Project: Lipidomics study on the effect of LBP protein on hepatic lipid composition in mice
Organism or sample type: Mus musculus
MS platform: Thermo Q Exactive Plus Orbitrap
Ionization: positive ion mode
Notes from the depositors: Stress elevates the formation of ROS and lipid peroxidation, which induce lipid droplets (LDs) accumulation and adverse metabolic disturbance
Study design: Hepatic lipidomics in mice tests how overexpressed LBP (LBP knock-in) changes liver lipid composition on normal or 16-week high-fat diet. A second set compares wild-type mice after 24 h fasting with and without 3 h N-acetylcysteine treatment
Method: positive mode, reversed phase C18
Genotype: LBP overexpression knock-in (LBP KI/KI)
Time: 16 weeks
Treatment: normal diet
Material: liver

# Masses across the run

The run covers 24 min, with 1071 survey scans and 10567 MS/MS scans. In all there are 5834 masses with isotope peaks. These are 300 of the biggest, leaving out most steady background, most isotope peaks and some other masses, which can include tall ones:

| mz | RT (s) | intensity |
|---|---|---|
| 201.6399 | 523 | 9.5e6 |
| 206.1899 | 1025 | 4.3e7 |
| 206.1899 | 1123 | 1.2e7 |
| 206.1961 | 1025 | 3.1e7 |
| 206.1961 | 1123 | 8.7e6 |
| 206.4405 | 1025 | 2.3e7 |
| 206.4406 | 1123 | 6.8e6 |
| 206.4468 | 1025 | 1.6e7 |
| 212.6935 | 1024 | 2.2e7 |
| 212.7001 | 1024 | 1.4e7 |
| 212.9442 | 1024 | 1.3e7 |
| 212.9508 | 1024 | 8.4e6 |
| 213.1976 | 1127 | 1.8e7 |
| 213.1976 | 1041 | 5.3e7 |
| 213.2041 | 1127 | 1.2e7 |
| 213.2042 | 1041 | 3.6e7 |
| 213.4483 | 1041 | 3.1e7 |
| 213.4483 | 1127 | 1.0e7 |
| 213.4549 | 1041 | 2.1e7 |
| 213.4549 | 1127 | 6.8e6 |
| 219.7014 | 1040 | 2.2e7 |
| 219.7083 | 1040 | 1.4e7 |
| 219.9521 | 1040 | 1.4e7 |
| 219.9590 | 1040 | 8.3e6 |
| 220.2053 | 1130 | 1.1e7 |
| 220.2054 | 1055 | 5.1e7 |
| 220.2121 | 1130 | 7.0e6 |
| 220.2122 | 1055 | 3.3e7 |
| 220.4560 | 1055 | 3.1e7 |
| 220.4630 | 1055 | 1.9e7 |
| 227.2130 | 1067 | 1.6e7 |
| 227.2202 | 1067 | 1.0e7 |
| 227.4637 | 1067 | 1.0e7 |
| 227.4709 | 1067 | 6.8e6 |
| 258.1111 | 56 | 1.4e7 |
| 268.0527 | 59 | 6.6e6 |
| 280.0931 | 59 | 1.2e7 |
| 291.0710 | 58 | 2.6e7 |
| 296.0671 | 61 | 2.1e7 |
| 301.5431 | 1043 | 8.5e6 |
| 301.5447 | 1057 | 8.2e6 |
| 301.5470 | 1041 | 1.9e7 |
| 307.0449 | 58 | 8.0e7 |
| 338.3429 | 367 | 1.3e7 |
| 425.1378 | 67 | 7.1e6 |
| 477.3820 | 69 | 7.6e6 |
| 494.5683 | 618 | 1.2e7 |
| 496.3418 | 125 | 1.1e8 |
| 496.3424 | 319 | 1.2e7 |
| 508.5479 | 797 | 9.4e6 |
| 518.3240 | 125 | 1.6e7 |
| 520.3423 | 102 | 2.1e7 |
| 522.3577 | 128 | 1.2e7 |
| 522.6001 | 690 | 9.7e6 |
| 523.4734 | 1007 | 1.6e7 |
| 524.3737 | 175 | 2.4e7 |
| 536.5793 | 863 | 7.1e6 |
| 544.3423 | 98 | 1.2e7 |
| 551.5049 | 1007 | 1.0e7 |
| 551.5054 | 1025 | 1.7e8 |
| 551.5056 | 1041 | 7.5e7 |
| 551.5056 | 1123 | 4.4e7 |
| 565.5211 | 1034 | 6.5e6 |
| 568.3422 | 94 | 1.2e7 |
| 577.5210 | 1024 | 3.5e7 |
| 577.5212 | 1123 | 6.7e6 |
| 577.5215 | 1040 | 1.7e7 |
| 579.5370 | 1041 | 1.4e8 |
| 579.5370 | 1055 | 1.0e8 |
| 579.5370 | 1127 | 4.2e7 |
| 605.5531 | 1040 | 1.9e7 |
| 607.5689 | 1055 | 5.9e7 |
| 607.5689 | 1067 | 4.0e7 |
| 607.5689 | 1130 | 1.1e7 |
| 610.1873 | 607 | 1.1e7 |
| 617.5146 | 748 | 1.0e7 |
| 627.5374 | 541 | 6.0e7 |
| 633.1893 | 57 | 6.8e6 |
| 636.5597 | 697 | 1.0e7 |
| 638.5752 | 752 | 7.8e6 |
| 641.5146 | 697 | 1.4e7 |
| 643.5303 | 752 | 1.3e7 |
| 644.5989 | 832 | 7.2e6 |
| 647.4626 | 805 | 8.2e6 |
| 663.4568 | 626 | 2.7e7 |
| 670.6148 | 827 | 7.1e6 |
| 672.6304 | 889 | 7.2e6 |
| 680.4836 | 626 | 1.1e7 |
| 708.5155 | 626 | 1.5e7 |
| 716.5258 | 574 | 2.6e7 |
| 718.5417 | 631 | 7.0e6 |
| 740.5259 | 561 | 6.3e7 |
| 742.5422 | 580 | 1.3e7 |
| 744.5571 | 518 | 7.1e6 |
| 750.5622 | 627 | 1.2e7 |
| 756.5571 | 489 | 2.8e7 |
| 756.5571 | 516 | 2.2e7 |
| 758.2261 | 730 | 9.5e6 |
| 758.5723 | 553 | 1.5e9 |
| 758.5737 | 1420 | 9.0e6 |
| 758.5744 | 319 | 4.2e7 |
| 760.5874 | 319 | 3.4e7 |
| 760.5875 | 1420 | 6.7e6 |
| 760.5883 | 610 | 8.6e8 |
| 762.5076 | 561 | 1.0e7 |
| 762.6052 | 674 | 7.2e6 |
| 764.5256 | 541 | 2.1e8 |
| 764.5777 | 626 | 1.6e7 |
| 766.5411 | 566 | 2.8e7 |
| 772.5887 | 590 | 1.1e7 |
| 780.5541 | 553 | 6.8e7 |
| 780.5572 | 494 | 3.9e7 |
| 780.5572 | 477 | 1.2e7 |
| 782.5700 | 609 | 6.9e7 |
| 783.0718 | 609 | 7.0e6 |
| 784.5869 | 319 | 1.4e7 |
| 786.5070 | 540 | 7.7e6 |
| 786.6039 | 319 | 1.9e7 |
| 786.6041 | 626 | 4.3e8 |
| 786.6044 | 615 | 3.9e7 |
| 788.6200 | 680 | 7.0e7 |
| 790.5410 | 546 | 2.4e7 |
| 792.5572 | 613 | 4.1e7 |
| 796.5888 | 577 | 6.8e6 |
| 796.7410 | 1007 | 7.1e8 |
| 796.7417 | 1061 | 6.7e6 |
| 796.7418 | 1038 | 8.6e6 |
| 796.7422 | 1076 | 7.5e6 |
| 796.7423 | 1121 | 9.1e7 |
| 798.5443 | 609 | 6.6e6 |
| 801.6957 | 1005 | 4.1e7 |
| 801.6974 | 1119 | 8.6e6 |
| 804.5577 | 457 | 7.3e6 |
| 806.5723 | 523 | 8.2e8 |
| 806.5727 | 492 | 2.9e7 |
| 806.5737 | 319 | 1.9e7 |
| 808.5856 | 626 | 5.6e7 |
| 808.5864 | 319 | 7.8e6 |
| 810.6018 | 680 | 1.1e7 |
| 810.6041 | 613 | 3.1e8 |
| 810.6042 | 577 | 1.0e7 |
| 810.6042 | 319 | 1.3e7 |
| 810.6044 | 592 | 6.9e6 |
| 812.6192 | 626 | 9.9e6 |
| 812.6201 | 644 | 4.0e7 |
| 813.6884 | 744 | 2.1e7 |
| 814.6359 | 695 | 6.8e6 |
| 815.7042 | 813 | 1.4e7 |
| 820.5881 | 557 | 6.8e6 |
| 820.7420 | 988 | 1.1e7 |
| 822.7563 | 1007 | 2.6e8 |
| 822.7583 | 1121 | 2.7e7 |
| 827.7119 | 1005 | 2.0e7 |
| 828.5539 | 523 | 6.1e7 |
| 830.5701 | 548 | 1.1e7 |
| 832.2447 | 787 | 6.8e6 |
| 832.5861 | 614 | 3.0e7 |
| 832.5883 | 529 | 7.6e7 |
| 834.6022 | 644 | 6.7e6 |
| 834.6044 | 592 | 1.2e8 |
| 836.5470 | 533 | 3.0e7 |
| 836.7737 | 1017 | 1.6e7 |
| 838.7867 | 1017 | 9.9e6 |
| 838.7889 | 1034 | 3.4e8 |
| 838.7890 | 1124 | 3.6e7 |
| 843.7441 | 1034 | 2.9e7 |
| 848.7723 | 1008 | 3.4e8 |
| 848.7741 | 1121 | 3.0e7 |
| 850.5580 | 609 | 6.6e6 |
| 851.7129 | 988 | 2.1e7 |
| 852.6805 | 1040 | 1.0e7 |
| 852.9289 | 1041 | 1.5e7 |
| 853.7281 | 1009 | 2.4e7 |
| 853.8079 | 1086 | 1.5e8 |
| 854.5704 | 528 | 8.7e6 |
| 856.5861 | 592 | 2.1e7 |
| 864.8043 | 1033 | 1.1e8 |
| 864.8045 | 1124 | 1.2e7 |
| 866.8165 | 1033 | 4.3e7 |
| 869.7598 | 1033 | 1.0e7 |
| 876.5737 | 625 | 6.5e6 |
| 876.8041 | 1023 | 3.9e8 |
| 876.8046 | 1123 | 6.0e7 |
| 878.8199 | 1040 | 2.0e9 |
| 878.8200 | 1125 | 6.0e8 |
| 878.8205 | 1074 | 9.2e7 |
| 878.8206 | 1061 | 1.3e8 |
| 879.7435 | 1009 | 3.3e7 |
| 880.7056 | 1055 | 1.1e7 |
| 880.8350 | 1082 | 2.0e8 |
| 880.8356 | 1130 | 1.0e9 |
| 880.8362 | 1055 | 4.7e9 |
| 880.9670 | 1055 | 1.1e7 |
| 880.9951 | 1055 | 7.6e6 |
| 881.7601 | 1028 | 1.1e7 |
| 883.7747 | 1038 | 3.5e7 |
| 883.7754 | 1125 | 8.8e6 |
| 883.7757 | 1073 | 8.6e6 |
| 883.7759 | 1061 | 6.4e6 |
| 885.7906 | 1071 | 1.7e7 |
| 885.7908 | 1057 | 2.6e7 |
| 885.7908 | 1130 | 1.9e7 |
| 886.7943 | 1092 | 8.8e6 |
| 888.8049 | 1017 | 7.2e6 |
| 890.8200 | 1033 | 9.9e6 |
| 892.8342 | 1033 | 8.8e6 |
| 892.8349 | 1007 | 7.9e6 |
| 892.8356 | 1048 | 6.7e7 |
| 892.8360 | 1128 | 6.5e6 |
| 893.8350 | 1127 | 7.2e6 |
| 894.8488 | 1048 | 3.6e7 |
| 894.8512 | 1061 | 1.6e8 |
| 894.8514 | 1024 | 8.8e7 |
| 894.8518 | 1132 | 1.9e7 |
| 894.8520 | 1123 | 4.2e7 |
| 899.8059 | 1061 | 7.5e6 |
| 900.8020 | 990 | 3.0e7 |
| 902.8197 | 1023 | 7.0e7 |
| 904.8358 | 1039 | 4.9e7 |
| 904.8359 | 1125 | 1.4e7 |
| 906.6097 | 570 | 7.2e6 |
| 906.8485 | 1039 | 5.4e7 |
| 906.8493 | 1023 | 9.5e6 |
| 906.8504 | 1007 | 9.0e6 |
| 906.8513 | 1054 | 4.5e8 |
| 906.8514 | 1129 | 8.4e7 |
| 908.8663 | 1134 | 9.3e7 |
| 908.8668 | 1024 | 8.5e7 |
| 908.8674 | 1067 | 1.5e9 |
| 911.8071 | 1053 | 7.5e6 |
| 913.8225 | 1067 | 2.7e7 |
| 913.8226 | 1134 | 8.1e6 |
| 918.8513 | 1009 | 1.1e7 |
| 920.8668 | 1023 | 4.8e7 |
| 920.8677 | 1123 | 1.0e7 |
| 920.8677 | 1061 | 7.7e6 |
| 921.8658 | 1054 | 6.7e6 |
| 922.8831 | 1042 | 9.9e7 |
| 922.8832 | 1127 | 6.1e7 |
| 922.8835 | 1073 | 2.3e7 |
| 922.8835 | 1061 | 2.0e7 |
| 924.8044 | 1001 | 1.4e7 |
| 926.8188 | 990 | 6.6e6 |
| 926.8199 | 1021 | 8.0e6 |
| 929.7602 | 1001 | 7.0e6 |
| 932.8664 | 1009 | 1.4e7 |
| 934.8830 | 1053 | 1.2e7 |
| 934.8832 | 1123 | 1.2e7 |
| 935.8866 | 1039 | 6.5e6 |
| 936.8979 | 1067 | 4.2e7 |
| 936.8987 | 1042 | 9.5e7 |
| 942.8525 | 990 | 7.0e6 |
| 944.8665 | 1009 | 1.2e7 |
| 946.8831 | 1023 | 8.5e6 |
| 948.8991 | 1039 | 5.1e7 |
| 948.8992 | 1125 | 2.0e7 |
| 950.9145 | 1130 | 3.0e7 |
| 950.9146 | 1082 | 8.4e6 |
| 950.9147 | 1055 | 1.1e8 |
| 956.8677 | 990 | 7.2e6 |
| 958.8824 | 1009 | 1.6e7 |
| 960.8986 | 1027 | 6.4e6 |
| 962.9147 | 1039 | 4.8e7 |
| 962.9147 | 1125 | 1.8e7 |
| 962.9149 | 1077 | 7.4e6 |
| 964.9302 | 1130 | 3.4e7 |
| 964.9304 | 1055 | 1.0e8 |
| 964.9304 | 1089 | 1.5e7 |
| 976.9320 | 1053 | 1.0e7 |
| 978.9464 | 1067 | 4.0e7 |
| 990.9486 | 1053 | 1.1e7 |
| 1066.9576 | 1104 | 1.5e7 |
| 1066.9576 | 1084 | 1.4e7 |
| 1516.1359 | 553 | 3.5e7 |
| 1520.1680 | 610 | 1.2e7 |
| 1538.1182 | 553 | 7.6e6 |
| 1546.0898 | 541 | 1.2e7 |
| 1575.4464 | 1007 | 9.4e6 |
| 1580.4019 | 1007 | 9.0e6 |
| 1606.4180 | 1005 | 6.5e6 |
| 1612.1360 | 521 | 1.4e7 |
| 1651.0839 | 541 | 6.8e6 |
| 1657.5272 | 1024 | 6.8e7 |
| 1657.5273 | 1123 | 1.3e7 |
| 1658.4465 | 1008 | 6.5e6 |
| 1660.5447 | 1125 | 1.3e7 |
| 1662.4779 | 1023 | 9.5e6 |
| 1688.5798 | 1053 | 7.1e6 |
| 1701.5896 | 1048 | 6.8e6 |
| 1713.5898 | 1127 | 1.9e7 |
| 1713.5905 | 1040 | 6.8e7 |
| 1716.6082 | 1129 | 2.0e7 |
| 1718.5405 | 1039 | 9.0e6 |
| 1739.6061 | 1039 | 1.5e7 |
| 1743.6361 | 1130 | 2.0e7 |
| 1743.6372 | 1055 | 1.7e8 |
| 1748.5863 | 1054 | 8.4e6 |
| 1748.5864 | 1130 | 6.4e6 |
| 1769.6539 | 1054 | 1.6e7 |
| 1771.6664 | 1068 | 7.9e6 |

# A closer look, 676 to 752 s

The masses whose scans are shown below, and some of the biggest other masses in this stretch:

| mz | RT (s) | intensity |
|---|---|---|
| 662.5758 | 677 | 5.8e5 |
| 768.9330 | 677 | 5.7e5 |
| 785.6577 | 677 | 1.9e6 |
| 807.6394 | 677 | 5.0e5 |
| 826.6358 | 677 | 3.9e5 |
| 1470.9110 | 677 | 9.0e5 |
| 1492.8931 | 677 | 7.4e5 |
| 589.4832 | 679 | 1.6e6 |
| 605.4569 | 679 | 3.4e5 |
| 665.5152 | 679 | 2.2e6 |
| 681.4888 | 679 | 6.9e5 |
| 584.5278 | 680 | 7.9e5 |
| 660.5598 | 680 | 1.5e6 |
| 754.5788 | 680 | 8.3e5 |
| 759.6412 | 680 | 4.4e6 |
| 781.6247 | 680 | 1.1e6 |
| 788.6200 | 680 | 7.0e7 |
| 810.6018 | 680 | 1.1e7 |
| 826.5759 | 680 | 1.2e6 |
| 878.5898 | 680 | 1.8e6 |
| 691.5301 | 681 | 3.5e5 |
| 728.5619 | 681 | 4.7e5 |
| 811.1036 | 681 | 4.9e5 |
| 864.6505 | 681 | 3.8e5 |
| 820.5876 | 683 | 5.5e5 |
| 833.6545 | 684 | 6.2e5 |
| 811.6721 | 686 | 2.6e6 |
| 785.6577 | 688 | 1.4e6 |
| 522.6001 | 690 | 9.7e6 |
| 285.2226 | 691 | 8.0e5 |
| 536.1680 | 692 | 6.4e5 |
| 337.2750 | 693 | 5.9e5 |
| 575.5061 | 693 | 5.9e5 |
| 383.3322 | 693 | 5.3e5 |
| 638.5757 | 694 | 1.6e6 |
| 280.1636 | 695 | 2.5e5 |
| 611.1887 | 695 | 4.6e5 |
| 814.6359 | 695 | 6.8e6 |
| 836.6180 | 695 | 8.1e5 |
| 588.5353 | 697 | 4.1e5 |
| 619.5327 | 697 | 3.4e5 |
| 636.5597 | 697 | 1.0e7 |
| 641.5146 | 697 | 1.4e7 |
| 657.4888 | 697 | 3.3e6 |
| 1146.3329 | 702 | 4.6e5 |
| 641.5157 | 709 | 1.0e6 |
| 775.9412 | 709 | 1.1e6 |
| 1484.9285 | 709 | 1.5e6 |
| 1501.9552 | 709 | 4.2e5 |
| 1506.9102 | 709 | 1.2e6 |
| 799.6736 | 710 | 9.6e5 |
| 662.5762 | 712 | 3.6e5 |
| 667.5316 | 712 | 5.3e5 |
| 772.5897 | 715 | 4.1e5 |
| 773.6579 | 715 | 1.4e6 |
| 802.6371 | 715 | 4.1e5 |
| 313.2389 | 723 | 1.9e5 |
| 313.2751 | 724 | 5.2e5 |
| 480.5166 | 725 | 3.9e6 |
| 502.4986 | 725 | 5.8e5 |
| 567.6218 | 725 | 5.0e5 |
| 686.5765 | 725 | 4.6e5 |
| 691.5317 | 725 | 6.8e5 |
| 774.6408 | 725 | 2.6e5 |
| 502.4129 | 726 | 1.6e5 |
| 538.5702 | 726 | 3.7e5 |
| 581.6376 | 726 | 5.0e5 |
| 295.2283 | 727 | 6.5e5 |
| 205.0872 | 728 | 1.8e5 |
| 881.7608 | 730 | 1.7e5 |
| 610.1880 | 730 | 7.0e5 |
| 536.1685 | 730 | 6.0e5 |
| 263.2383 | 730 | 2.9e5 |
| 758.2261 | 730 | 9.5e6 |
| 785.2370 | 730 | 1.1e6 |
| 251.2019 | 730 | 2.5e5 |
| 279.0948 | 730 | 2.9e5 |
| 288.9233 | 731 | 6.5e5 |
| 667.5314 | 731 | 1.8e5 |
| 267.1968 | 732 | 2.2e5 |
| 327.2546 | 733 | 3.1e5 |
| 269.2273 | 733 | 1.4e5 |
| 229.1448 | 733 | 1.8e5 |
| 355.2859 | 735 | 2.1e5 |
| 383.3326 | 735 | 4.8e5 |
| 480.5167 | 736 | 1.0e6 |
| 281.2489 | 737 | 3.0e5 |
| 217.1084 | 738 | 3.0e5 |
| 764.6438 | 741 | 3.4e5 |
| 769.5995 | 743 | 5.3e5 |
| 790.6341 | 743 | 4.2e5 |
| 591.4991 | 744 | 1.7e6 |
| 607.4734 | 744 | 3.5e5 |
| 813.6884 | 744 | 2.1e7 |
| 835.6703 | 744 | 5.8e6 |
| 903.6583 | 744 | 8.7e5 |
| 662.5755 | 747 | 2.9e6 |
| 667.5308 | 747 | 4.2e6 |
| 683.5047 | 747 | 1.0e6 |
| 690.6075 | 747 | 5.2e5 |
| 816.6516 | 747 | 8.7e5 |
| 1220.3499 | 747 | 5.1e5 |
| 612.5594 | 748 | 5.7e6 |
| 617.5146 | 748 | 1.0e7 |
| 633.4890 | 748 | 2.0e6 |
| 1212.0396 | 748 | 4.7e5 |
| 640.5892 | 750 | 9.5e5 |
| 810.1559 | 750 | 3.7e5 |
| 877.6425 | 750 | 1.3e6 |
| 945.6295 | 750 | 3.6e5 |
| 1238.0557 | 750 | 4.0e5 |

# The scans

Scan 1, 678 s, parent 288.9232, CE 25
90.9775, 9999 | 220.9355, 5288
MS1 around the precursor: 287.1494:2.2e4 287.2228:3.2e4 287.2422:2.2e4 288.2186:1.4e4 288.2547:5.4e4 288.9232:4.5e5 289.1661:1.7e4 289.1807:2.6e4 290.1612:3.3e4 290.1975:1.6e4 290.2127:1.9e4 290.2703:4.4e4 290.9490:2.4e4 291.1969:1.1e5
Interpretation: Reads as inorganic or metal-containing ion. This scan alone may not settle the call. Confidence 0.78.

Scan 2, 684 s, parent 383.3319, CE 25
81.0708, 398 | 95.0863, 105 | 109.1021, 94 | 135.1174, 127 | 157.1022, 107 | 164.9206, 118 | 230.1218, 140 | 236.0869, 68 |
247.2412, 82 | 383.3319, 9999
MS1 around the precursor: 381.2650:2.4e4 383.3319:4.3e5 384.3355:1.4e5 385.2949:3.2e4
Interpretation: C27H43O+; most likely C27H42O as [M+H]+. No structure assigned. Confidence 0.80.
Peaks: 383.3319 = C27H43O+ (precursor); 157.1022 = C12H13+; 135.1174 = C10H15+; 109.1021 = C8H13+; 95.0863 = C7H11+; 81.0708 = C6H9+
Chance of each structure for C27H42O [M+H]+: 3,5-cholestadien-7-one, CC(C)CCCC(C)C1CCC2C3C(=O)C=C4C=CCCC4(C)C3CCC12C 10%; CC(C)CCCC(C)C1CCC2C3=CC=C4CC(=O)CCC4(C)C3CCC21C 10%; CC(C)CCCC(C)C1CCC2C3=CC(=O)C45CC4CCC5(C)C3CCC21C 10%; CC(C)CCCC(C)C1CCC2C3C(C=O)=C4C=CCCC4(C)C3CCC12C 6%; CC(C)CCCC(C)C1CCC2C3=CC(=O)C4CC=CCC4(C)C3CCC21C 6%; not listed 58%

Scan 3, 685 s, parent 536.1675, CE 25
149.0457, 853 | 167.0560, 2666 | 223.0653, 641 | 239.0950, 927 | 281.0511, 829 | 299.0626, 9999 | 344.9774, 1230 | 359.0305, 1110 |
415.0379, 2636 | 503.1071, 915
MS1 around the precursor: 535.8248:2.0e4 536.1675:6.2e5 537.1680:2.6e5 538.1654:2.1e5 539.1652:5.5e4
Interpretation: Reads as siloxane background ion. Confidence 0.95.

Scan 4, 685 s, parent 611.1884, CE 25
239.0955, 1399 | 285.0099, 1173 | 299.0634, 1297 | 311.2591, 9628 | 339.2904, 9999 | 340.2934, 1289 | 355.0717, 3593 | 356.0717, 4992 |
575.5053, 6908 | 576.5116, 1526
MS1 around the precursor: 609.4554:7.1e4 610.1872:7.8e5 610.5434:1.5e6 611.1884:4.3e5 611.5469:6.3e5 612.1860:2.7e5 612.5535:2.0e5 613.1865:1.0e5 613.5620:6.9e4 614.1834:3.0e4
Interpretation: No confident match or formula. The spectrum may be mixed.

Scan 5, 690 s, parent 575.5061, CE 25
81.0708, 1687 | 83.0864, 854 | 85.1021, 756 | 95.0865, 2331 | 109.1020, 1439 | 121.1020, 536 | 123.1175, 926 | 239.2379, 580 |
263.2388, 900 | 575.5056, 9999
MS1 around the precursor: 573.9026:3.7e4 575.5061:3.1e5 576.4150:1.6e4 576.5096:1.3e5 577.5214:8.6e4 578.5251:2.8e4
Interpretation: C37H67O4+; most likely C37H68O5 as [M+H-H2O]+. No structure assigned. This scan alone may not settle the call. Confidence 0.89.
Peaks: 575.5056 = C37H67O4+ (precursor); 263.2388 = C18H31O+; 123.1175 = C9H15+; 121.1020 = C9H13+; 109.1020 = C8H13+; 95.0865 = C7H11+; 85.1021 = C6H13+; 83.0864 = C6H11+; 81.0708 = C6H9+

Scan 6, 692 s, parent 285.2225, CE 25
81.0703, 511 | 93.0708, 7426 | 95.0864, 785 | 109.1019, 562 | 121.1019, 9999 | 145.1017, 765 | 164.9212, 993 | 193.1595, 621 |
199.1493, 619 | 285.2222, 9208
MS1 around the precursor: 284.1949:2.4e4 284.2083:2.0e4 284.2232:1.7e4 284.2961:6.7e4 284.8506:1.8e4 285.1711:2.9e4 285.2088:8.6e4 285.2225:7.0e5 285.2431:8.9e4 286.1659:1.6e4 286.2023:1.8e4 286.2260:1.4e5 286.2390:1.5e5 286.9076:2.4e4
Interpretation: Ion formula C20H29O+; adduct and structure open. Confidence 0.99. Likely class: Prenol lipids.
Peaks: 285.2222 = C20H29O+ (precursor); 199.1493 = C15H19+ loss of C5H10O; 193.1595 = C13H21O+ loss of C7H8; 145.1017 = C11H13+; 121.1019 = C9H13+; 109.1019 = C8H13+; 95.0864 = C7H11+; 93.0708 = C7H9+; 81.0703 = C6H9+

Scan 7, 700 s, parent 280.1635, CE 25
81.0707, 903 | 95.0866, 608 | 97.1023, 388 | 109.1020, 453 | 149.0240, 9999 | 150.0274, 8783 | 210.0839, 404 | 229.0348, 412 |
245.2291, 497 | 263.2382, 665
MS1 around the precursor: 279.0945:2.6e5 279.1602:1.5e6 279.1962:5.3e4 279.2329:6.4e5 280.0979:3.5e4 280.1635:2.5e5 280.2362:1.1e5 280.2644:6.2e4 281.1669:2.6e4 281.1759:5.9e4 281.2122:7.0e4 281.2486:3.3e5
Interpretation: Tentatively Butyl isobutyl phthalate, CCCCOC(=O)c1ccccc1C(=O)OCC(C)C or a related isomer (C16H22O4, [M+H]+). Confidence 0.50. Likely class: Benzene and substituted derivatives. What was isolated is the M+1 isotope of that ion.

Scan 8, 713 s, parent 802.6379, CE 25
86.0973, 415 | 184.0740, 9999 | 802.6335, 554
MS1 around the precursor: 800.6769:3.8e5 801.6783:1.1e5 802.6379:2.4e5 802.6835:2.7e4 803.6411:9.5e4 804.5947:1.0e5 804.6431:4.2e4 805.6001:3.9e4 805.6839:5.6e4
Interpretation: [M+H]+ of PC 37:1, C45H88NO8P. Confidence 1.00.
Peaks: 802.6335 = C45H89NO8P+ (precursor); 184.0740 = C5H15NO4P+; 86.0973 = C5H12N+

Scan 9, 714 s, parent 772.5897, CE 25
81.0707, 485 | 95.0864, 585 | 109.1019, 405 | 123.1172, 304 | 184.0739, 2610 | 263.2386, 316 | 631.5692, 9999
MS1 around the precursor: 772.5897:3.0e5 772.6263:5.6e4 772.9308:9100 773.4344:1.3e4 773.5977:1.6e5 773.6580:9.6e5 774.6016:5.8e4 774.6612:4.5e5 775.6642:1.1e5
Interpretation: Ion formula C43H83NO8P+; adduct and structure open. Confidence 1.00.
Peaks: 631.5692 = C41H75O4+; 184.0739 = C5H15NO4P+; 109.1019 = C8H13+; 95.0864 = C7H11+; 81.0707 = C6H9+

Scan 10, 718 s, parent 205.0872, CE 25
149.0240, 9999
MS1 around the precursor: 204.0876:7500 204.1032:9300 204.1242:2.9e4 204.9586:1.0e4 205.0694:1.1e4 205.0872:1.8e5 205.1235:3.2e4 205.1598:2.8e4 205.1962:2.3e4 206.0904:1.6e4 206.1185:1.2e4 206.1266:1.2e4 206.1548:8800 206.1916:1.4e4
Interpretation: Ion formula probably C12H13O3+. Confidence 0.80.
Peaks: 149.0240 = C8H5O3+ loss of C4H8
Chance of each structure for C12H14O4 [M+H-H2O]+: Diethyl phthalate, CCOC(=O)c1ccccc1C(=O)OCC 27%; not listed 73%

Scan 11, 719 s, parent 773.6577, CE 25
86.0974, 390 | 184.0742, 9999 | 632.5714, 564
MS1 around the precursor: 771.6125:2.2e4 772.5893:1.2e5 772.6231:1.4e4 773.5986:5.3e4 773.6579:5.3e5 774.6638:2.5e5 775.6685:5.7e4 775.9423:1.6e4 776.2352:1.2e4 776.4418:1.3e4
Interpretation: Level 3: SM 39:1;O2 | C44H89N2O6P | [M+H]+.
Peaks: 184.0742 = C5H15NO4P+

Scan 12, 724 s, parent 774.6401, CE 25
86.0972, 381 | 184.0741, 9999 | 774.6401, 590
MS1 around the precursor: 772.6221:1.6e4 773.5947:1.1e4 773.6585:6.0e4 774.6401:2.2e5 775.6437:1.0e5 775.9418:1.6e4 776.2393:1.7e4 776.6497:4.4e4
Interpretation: [M+H]+ of PC O-36:1, C44H88NO7P. Confidence 0.99.
Peaks: 774.6401 = C44H89NO7P+ (precursor); 184.0741 = C5H15NO4P+

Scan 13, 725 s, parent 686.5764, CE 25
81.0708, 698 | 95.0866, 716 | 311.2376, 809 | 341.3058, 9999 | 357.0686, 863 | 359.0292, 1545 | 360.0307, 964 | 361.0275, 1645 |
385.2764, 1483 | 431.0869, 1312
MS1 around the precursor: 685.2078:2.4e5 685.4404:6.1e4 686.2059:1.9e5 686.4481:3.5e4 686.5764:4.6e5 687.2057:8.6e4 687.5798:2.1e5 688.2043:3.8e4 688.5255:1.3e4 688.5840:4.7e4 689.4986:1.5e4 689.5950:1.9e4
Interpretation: [M+NH4]+ of DG 18:0_22:6, C43H72O5 (rule-based lipid annotation).
Peaks: 385.2764 = C25H37O3+; 95.0866 = C7H11+; 81.0708 = C6H9+

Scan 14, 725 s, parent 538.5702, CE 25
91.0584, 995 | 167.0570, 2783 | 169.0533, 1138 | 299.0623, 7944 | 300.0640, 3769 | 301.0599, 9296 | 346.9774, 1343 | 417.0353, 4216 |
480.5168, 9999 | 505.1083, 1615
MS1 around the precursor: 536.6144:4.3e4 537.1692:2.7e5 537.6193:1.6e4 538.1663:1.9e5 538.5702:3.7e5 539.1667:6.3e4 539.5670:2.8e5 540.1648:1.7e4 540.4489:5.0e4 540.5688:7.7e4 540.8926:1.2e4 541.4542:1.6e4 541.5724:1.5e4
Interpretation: Not annotated.

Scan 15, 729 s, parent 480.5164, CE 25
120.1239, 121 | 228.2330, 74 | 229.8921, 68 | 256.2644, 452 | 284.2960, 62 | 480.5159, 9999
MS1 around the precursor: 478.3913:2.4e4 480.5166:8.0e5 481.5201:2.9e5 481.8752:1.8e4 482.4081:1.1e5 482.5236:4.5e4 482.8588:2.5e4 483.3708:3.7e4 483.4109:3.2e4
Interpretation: Ion formula C32H66NO+; adduct and structure open. This scan alone may not settle the call.

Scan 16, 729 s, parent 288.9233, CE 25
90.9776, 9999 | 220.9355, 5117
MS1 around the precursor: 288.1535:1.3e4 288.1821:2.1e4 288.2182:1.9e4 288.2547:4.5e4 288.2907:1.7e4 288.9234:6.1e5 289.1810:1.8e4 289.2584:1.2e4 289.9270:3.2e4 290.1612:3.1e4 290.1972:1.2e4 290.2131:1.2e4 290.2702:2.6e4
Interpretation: Reads as inorganic or metal-containing ion. This scan alone may not settle the call. Confidence 0.78.

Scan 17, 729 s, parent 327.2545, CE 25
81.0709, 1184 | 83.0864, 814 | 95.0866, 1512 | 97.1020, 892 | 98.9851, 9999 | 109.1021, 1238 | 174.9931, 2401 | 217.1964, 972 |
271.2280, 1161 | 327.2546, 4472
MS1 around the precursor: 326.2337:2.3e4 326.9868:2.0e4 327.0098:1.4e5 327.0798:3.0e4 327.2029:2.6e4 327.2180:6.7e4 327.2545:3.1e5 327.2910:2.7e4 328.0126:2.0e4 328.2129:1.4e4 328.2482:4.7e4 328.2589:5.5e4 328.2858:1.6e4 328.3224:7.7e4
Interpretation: Ion formula C19H35O4+; adduct and structure open. This scan alone may not settle the call. The spectrum may be mixed.

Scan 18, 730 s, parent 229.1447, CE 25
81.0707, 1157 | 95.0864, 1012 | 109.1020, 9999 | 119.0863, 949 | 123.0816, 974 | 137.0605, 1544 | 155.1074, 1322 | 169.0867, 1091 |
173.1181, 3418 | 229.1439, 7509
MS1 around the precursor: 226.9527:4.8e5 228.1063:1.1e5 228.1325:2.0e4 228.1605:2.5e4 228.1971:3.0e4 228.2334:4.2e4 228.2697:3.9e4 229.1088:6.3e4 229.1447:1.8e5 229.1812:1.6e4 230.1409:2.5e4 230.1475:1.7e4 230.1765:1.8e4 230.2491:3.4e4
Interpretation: Candidate ion formulas, none certain: C12H21O4+, score 0.79. Top candidate: [M+H]+ of C12H20O4. Assuming C12H21O4+: fragments: 173.1181 C9H17O3+, 169.0867 C9H13O3+, 155.1074 C9H15O2+, 123.0816 C8H11O+, 119.0863 C9H11+, 109.1020 C8H13+, 95.0864 C7H11+, 81.0707 C6H9+.

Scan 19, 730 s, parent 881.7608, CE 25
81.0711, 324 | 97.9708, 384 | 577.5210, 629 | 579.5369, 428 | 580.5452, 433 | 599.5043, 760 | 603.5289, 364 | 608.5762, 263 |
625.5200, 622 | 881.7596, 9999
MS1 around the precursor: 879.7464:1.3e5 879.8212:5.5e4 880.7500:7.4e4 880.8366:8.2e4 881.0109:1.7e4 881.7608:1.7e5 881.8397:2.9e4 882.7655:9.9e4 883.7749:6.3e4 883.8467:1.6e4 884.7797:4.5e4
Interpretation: C55H102NaO6+; most likely C55H102O6 as [M+Na]+. No structure assigned. Confidence 0.92. Likely class: Glycerolipids.
Peaks: 881.7596 = C55H102NaO6+ (precursor); 625.5200 = C39H70NaO4+; 599.5043 = C37H68NaO4+; 579.5369 = C35H72NaO4+; 577.5210 = C35H70NaO4+; 81.0711 = C6H9+

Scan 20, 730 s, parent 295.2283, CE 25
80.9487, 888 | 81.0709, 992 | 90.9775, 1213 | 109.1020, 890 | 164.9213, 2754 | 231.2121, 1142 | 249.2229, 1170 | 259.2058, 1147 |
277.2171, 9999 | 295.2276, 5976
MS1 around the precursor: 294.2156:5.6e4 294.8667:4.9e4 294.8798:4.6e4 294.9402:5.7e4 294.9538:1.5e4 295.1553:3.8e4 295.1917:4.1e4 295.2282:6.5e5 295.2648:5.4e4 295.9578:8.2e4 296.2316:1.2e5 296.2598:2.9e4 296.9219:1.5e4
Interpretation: Ion formula C18H31O3+; adduct and structure open.

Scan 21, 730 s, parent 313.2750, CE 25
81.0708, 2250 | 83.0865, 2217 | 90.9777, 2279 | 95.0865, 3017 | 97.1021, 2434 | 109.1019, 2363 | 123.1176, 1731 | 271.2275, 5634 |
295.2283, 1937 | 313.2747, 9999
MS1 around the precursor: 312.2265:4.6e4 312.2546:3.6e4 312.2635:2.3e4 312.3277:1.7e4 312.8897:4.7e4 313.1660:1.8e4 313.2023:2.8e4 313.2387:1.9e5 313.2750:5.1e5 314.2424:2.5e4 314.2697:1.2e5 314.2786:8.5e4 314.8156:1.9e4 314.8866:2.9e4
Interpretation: Ion formula C19H37O3+; adduct and structure open. May be an in-source fragment. Confidence 0.99.
Peaks: 313.2747 = C19H37O3+ (precursor); 123.1176 = C9H15+; 109.1019 = C8H13+; 97.1021 = C7H13+; 95.0865 = C7H11+; 83.0865 = C6H11+; 81.0708 = C6H9+

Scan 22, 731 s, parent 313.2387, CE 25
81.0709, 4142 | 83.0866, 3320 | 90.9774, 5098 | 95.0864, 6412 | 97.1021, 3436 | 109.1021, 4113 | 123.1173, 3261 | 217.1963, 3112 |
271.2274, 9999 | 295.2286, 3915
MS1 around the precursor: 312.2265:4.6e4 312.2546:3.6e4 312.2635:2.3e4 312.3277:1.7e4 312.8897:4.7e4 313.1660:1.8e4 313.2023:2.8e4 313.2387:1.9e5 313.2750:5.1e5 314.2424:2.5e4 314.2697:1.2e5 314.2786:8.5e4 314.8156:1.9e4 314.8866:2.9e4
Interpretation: Ion formula C18H33O4+; adduct and structure open. Confidence 0.98. The spectrum may be mixed.
Peaks: 295.2286 = C18H31O3+ loss of H2O; 217.1963 = C16H25+; 123.1173 = C9H15+; 109.1021 = C8H13+; 97.1021 = C7H13+; 95.0864 = C7H11+; 83.0866 = C6H11+; 81.0709 = C6H9+

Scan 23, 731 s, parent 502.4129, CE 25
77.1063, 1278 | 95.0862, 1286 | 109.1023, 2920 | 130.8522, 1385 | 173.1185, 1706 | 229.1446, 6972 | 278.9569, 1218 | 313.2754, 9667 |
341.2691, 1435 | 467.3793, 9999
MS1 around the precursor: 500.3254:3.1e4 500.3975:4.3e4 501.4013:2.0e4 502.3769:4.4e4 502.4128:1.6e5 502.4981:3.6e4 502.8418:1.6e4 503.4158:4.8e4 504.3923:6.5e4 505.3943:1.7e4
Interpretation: Ion formula C28H56NO6+; adduct and structure open. Confidence 1.00. Likely class: Glycerolipids.
Peaks: 313.2754 = C19H37O3+; 229.1446 = C12H21O4+; 173.1185 = C9H17O3+; 109.1023 = C8H13+; 95.0862 = C7H11+

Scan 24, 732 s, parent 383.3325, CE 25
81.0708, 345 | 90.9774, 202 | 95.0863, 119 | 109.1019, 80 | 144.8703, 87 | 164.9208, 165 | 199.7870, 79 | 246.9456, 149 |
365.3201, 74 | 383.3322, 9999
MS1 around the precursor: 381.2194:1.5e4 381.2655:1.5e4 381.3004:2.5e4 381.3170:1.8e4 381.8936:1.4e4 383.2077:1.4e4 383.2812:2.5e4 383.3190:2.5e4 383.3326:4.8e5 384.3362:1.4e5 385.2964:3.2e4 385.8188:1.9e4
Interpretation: Ion formula C27H43O+; adduct and structure open. This scan alone may not settle the call.

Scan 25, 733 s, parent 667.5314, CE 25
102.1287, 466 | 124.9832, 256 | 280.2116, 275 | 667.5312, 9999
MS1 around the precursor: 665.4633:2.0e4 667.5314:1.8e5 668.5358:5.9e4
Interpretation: Ion formula C41H72NaO5+; adduct and structure open. This scan alone may not settle the call.

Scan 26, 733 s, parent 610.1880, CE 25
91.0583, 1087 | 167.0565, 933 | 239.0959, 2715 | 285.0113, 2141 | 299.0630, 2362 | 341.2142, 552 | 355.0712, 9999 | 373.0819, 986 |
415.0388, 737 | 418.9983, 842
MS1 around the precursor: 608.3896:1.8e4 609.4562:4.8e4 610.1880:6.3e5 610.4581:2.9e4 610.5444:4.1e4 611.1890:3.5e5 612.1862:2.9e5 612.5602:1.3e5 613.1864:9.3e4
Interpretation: Reads as siloxane background ion. Confidence 0.95.

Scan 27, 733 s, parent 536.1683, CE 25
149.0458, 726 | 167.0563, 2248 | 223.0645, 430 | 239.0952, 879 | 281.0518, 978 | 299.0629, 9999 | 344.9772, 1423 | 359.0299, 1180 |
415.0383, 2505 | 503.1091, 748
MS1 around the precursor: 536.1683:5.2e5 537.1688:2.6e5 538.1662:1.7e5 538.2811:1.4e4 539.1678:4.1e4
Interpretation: Reads as siloxane background ion. Confidence 0.95.

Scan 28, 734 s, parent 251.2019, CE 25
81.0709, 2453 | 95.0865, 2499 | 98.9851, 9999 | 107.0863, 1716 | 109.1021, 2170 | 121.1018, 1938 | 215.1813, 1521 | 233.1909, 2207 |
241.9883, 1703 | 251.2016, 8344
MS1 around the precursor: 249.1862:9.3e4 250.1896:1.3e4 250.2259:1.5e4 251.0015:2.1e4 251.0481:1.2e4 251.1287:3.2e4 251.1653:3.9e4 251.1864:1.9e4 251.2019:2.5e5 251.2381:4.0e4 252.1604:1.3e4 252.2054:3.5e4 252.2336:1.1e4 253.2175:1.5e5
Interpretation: Ion formula C16H27O2+; adduct and structure open. Confidence 1.00.
Peaks: 251.2016 = C16H27O2+ (precursor); 215.1813 = C16H23+ loss of 2 H2O; 121.1018 = C9H13+; 109.1021 = C8H13+; 107.0863 = C8H11+; 95.0865 = C7H11+; 81.0709 = C6H9+

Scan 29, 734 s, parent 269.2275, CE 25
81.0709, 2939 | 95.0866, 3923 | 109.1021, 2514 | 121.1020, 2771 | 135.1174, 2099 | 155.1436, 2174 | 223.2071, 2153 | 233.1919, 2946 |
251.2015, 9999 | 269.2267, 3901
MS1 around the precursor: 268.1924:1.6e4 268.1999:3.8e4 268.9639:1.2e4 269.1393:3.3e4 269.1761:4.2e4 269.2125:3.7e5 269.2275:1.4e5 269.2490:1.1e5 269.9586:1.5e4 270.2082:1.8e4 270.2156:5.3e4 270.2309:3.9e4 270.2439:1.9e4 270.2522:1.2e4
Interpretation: Ion formula C20H29+; adduct and structure open. May be an in-source fragment. Confidence 0.95. The spectrum may be mixed.
Peaks: 269.2267 = C20H29+ (precursor); 135.1174 = C10H15+; 121.1020 = C9H13+; 109.1021 = C8H13+; 95.0866 = C7H11+; 81.0709 = C6H9+

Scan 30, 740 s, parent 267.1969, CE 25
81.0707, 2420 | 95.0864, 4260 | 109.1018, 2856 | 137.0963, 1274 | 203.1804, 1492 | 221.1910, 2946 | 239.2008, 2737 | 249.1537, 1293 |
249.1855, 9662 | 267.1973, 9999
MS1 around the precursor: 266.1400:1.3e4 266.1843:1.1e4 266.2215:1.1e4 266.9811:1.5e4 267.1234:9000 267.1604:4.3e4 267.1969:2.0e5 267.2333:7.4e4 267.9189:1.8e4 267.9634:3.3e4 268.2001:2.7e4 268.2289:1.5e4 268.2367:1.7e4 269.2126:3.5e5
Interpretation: Ion formula C16H27O3+; adduct and structure open. Confidence 1.00.
Peaks: 267.1973 = C16H27O3+ (precursor); 221.1910 = C15H25O+ loss of CH2O2; 203.1804 = C15H23+ loss of CH2O2 + H2O; 137.0963 = C9H13O+; 109.1018 = C8H13+; 95.0864 = C7H11+; 81.0707 = C6H9+

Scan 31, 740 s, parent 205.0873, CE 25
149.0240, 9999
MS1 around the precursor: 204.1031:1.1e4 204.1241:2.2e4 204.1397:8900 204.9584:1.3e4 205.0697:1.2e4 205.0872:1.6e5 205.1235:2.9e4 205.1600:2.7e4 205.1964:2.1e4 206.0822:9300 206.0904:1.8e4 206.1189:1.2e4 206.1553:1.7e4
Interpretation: Ion formula probably C12H13O3+. Confidence 0.55.
Peaks: 149.0240 = C8H5O3+ loss of C4H8
Chance of each structure for C12H14O4 [M+H-H2O]+: Diethyl phthalate, CCOC(=O)c1ccccc1C(=O)OCC 27%; not listed 73%

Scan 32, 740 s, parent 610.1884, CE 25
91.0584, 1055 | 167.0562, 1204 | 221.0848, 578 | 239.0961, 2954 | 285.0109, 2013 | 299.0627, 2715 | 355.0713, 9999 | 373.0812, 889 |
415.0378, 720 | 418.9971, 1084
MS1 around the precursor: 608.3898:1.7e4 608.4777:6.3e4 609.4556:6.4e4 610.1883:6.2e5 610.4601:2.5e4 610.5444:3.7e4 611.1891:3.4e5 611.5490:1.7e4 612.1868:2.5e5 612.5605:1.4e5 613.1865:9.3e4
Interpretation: Reads as siloxane background ion. Confidence 0.95.

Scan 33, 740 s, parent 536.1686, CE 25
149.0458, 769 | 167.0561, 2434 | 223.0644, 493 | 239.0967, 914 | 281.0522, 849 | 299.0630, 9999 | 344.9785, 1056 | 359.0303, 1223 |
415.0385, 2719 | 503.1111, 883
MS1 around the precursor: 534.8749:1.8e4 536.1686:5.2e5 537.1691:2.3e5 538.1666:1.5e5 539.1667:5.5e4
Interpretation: Reads as siloxane background ion. Confidence 0.95.

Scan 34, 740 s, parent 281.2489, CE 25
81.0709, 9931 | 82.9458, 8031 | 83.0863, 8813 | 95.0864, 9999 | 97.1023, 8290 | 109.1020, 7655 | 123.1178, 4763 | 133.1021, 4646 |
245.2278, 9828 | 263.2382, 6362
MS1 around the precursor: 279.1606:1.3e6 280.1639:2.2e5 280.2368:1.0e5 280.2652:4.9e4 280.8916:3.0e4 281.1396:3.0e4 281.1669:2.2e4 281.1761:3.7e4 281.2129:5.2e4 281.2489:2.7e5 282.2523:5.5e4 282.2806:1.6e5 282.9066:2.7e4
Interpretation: Ion formula C18H33O2+; adduct and structure open. Confidence 1.00.
Peaks: 263.2382 = C18H31O+ loss of H2O; 245.2278 = C18H29+ loss of 2 H2O; 133.1021 = C10H13+; 123.1178 = C9H15+; 109.1020 = C8H13+; 97.1023 = C7H13+; 95.0864 = C7H11+; 83.0863 = C6H11+; 81.0709 = C6H9+

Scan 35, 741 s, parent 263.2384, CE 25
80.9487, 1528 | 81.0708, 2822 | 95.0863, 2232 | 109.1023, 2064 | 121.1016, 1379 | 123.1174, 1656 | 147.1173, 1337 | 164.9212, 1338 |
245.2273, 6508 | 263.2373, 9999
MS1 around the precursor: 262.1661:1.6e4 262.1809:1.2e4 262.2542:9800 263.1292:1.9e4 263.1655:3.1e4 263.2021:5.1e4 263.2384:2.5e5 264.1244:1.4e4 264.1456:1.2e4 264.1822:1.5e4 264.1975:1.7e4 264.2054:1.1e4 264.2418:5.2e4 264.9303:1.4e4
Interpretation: Fragments with one fitting formula: 123.1174 C9H15+, 121.1016 C9H13+, 109.1023 C8H13+, 95.0863 C7H11+, 81.0708 C6H9+.

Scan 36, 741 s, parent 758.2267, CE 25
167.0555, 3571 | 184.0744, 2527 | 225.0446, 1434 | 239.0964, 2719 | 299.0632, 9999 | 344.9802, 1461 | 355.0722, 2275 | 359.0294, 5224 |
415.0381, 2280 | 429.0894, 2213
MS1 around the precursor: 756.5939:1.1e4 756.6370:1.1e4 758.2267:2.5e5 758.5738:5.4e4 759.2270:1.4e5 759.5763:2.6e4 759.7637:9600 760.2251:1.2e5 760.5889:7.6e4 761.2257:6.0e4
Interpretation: Reads as siloxane background ion. Confidence 0.95.

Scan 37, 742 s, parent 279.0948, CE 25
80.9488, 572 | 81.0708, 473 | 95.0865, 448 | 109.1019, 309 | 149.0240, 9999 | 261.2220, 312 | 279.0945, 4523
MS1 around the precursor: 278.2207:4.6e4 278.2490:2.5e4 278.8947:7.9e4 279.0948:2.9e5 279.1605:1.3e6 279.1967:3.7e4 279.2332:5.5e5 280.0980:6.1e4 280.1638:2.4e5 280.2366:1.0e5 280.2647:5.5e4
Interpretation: Ion formula probably C18H16OP+. This spectrum alone may not be enough to confirm it. Much of the strong signal is not assigned to this ion. The spectrum may be mixed.

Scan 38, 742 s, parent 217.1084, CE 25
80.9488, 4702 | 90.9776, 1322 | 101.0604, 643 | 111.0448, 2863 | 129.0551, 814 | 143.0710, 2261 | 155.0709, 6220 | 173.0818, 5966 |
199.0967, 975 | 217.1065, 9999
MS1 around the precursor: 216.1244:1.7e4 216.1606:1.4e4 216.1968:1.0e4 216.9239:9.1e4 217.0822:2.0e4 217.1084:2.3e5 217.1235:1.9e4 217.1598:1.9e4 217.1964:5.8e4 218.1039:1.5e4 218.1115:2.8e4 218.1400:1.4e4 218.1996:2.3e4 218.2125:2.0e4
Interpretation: Fragments with one fitting formula: 111.0448 C6H7O2+, 101.0604 C5H9O2+.

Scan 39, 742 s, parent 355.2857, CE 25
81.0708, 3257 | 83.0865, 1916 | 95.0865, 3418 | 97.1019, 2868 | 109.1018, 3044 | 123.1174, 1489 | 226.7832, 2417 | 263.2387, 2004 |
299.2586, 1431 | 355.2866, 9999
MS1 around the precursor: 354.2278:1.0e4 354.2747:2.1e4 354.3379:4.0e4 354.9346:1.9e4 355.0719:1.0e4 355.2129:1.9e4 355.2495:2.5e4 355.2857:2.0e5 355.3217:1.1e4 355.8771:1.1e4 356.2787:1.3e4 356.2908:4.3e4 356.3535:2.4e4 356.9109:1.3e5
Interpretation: Ion formula C21H39O4+; adduct and structure open. Confidence 0.99.
Peaks: 355.2866 = C21H39O4+ (precursor); 263.2387 = C18H31O+ loss of C3H8O3; 123.1174 = C9H15+; 109.1018 = C8H13+; 97.1019 = C7H13+; 95.0865 = C7H11+; 83.0865 = C6H11+; 81.0708 = C6H9+

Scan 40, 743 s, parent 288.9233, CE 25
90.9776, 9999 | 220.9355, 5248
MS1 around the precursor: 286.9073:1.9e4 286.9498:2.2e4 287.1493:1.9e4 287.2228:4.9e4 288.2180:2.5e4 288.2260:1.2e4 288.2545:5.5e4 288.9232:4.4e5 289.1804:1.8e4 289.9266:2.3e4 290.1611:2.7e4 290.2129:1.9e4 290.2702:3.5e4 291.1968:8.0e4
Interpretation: Reads as inorganic or metal-containing ion. Confidence 0.65.

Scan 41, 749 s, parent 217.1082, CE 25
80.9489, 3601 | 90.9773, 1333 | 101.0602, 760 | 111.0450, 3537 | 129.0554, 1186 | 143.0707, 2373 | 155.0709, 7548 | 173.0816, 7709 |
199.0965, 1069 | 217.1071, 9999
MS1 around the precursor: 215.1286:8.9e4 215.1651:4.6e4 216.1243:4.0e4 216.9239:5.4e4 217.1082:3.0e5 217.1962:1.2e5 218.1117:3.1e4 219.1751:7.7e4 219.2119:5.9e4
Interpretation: Fragments with one fitting formula: 129.0554 C6H9O3+, 111.0450 C6H7O2+, 101.0602 C5H9O2+.

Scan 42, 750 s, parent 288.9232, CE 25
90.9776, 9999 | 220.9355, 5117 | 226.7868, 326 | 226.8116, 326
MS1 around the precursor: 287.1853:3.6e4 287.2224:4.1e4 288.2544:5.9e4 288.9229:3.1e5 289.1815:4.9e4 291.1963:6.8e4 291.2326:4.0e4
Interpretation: Reads as inorganic or metal-containing ion. Confidence 0.65.

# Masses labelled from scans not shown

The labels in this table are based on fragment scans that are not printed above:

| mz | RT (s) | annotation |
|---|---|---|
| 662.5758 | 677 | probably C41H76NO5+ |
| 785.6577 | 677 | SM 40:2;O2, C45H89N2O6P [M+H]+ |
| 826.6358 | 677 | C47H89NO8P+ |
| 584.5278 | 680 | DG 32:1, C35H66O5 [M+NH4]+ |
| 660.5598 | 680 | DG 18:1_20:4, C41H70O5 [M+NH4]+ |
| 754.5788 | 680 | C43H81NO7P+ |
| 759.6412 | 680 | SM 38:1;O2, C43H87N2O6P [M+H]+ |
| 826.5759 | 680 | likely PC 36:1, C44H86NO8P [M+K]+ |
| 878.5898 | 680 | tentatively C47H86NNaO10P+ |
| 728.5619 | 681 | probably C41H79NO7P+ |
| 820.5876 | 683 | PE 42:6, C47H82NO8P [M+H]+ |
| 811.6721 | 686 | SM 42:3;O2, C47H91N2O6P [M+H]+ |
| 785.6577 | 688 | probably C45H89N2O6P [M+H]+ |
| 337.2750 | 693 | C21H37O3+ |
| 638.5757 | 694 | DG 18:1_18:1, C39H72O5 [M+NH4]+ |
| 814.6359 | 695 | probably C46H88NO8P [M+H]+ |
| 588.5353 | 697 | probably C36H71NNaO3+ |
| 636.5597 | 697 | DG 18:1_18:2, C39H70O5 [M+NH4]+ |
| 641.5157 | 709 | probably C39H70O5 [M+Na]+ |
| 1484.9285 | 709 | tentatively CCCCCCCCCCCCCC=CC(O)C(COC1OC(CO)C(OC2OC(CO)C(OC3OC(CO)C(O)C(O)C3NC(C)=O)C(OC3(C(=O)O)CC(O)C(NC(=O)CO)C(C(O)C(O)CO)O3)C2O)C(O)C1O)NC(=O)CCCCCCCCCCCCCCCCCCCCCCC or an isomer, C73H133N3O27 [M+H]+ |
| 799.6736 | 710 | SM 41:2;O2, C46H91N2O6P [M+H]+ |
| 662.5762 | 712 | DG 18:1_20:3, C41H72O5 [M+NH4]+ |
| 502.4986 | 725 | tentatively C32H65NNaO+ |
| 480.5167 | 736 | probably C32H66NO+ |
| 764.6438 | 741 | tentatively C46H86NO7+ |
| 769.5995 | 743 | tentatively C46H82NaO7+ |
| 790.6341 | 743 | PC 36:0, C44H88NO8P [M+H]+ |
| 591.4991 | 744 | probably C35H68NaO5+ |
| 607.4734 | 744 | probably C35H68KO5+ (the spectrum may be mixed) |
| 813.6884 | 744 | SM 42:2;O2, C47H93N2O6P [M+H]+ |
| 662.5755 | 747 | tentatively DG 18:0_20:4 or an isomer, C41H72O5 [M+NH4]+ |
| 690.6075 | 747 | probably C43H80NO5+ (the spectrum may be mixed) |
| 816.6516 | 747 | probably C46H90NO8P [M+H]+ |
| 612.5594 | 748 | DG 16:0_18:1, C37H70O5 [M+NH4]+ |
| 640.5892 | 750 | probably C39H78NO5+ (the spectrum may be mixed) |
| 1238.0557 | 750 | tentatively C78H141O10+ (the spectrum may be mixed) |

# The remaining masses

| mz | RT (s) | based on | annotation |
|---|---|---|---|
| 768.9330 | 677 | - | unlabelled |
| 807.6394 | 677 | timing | probably [M+Na]+ of the molecule that gives 785.6577 (SM 40:2;O2) |
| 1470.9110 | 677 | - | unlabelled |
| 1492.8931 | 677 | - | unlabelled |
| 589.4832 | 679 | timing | probably [M+Na]+ of the molecule that gives 584.5278 (DG 32:1) |
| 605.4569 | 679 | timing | probably [M+K]+ of the molecule that gives 584.5278 (DG 32:1) |
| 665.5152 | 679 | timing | probably [M+Na]+ of the molecule that gives 660.5598 (DG 18:1_20:4) |
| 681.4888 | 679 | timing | probably [M+K]+ of the molecule that gives 660.5598 (DG 18:1_20:4) |
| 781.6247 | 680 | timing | probably [M+Na]+ of the molecule that gives 759.6412 (SM 38:1;O2) |
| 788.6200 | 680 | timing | probably [M+H]+ of the molecule that gives 826.5759 (likely PC 36:1) |
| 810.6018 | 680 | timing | probably [M+Na]+ of the molecule that gives 826.5759 (likely PC 36:1) |
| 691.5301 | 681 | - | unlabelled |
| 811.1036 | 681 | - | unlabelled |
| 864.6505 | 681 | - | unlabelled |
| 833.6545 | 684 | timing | probably [M+Na]+ of the molecule that gives 811.6721 (SM 42:3;O2) |
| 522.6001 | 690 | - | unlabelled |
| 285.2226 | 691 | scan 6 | C20H29O+ |
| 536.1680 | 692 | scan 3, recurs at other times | probably a siloxane background ion (perhaps background, or a peak's tail) |
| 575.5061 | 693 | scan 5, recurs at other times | probably C37H68O5 [M+H-H2O]+ (perhaps background, or a peak's tail) |
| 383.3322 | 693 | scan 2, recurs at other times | probably C27H42O [M+H]+ (perhaps background, or a peak's tail) |
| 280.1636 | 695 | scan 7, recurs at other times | perhaps an isotope peak of C16H23O4+ (perhaps background, or a peak's tail) |
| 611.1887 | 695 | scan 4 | unlabelled |
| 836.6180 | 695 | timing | probably [M+Na]+ of the molecule that gives 814.6359 (C46H88NO8P) |
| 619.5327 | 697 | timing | probably [M+H]+ of the molecule that gives 636.5597 (DG 18:1_18:2) |
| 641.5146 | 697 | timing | probably [M+Na]+ of the molecule that gives 636.5597 (DG 18:1_18:2) |
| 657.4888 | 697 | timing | probably [M+K]+ of the molecule that gives 636.5597 (DG 18:1_18:2) |
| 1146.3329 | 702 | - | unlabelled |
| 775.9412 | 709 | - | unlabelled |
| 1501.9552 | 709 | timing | probably [M+NH4]+ of the molecule that gives 1484.9285 (C73H133N3O27) |
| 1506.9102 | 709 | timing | probably [M+Na]+ of the molecule that gives 1484.9285 (C73H133N3O27) |
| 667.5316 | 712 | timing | probably [M+Na]+ of the molecule that gives 662.5762 (DG 18:1_20:3) |
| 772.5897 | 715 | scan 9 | C43H83NO8P+ |
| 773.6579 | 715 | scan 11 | SM 39:1;O2, C44H89N2O6P [M+H]+ |
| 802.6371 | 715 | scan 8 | PC 37:1, C45H88NO8P [M+H]+ |
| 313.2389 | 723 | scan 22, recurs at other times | C18H33O4+ (the spectrum may be mixed) (perhaps background, or a peak's tail) |
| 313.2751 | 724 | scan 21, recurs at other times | C19H37O3+ (perhaps background, or a peak's tail) |
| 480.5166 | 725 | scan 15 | probably C32H66NO+ |
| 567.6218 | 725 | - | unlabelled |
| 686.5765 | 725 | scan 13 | DG 18:0_22:6, C43H72O5 [M+NH4]+ |
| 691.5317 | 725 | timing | probably [M+Na]+ of the molecule that gives 686.5765 (DG 18:0_22:6) |
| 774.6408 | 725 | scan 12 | PC O-36:1, C44H88NO7P [M+H]+ |
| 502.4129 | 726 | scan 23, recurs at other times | C28H56NO6+ (perhaps background, or a peak's tail) |
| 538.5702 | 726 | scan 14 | unlabelled |
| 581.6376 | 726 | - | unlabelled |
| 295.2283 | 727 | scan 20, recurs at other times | probably C18H31O3+ (perhaps background, or a peak's tail) |
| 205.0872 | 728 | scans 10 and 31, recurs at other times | tentatively C12H13O3+ (perhaps background, or a peak's tail) |
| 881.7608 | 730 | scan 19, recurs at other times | probably C55H102O6 [M+Na]+ (perhaps background, or a peak's tail) |
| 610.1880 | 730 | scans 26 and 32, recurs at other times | probably a siloxane background ion (perhaps background, or a peak's tail) |
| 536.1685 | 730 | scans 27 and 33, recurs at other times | probably a siloxane background ion (perhaps background, or a peak's tail) |
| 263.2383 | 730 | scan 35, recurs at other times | unlabelled (perhaps background, or a peak's tail) |
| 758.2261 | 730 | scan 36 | probably a siloxane background ion |
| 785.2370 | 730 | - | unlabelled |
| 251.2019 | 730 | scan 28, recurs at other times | C16H27O2+ (perhaps background, or a peak's tail) |
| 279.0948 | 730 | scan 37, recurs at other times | tentatively C18H16OP+ (the spectrum may be mixed) (perhaps background, or a peak's tail) |
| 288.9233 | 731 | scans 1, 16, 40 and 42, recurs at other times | probably an inorganic or metal-containing ion (perhaps background, or a peak's tail) |
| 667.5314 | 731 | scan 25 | probably C41H72NaO5+ |
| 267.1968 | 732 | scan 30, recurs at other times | C16H27O3+ (perhaps background, or a peak's tail) |
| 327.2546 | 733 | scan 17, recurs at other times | probably C19H35O4+ (the spectrum may be mixed) (perhaps background, or a peak's tail) |
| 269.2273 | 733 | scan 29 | probably C20H29+ (the spectrum may be mixed) |
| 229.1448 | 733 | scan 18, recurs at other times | unlabelled (perhaps background, or a peak's tail) |
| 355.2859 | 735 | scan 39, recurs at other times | C21H39O4+ (perhaps background, or a peak's tail) |
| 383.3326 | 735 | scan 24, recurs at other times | probably C27H43O+ (perhaps background, or a peak's tail) |
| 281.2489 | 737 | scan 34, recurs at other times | C18H33O2+ (perhaps background, or a peak's tail) |
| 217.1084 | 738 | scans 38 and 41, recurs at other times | unlabelled (perhaps background, or a peak's tail) |
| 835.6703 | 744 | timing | probably [M+Na]+ of the molecule that gives 813.6884 (SM 42:2;O2) |
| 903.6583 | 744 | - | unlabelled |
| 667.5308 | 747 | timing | probably [M+Na]+ of the molecule that gives 662.5755 (tentatively DG 18:0_20:4 or an isomer) |
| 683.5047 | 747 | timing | probably [M+K]+ of the molecule that gives 662.5755 (tentatively DG 18:0_20:4 or an isomer) |
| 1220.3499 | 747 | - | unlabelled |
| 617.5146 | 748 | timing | probably [M+Na]+ of the molecule that gives 612.5594 (DG 16:0_18:1) |
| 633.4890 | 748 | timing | probably [M+K]+ of the molecule that gives 612.5594 (DG 16:0_18:1) |
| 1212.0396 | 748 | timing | probably [2M+Na]+ of the molecule that gives 612.5594 (DG 16:0_18:1) |
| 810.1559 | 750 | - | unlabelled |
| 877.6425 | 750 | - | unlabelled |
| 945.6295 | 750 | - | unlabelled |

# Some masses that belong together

- At 677 s, 2 masses probably come from one molecule, SM 40:2;O2 (C45H89N2O6P): 785.6577 [M+H]+ and 807.6394 [M+Na]+.
- At 680 s, 2 masses probably come from one molecule, SM 38:1;O2 (C43H87N2O6P): 759.6412 [M+H]+ and 781.6247 [M+Na]+.
- At 680 s, 3 masses probably come from one molecule, DG 18:1_20:4 (C41H70O5): 660.5598 [M+NH4]+, 665.5152 [M+Na]+ and 681.4888 [M+K]+.
- At 680 s, 3 masses probably come from one molecule, likely PC 36:1 (C44H86NO8P): 826.5759 [M+K]+, 788.6200 [M+H]+ and 810.6018 [M+Na]+.
- At 680 s, 3 masses probably come from one molecule, DG 32:1 (C35H66O5): 584.5278 [M+NH4]+, 589.4832 [M+Na]+ and 605.4569 [M+K]+.
- At 686 s, 2 masses probably come from one molecule, SM 42:3;O2 (C47H91N2O6P): 811.6721 [M+H]+ and 833.6545 [M+Na]+.
- At 695 s, 2 masses probably come from one molecule, C46H88NO8P: 814.6359 [M+H]+ and 836.6180 [M+Na]+.
- At 697 s, 4 masses probably come from one molecule, DG 18:1_18:2 (C39H70O5): 636.5597 [M+NH4]+, 619.5327 [M+H]+, 641.5146 [M+Na]+ and 657.4888 [M+K]+.
- At 709 s, 3 masses probably come from one molecule, tentatively CCCCCCCCCCCCCC=CC(O)C(COC1OC(CO)C(OC2OC(CO)C(OC3OC(CO)C(O)C(O)C3NC(C)=O)C(OC3(C(=O)O)CC(O)C(NC(=O)CO)C(C(O)C(O)CO)O3)C2O)C(O)C1O)NC(=O)CCCCCCCCCCCCCCCCCCCCCCC or an isomer (C73H133N3O27): 1484.9285 [M+H]+, 1506.9102 [M+Na]+ and 1501.9552 [M+NH4]+.
- At 712 s, 2 masses probably come from one molecule, DG 18:1_20:3 (C41H72O5): 662.5762 [M+NH4]+ and 667.5316 [M+Na]+.
- At 725 s, 2 masses probably come from one molecule, DG 18:0_22:6 (C43H72O5): 686.5765 [M+NH4]+ and 691.5317 [M+Na]+.
- At 744 s, 2 masses probably come from one molecule, SM 42:2;O2 (C47H93N2O6P): 813.6884 [M+H]+ and 835.6703 [M+Na]+.
- At 747 s, 3 masses probably come from one molecule, tentatively DG 18:0_20:4 or an isomer (C41H72O5): 662.5755 [M+NH4]+, 667.5308 [M+Na]+ and 683.5047 [M+K]+.
- At 748 s, 4 masses probably come from one molecule, DG 16:0_18:1 (C37H70O5): 612.5594 [M+NH4]+, 617.5146 [M+Na]+, 633.4890 [M+K]+ and 1212.0396 [2M+Na]+.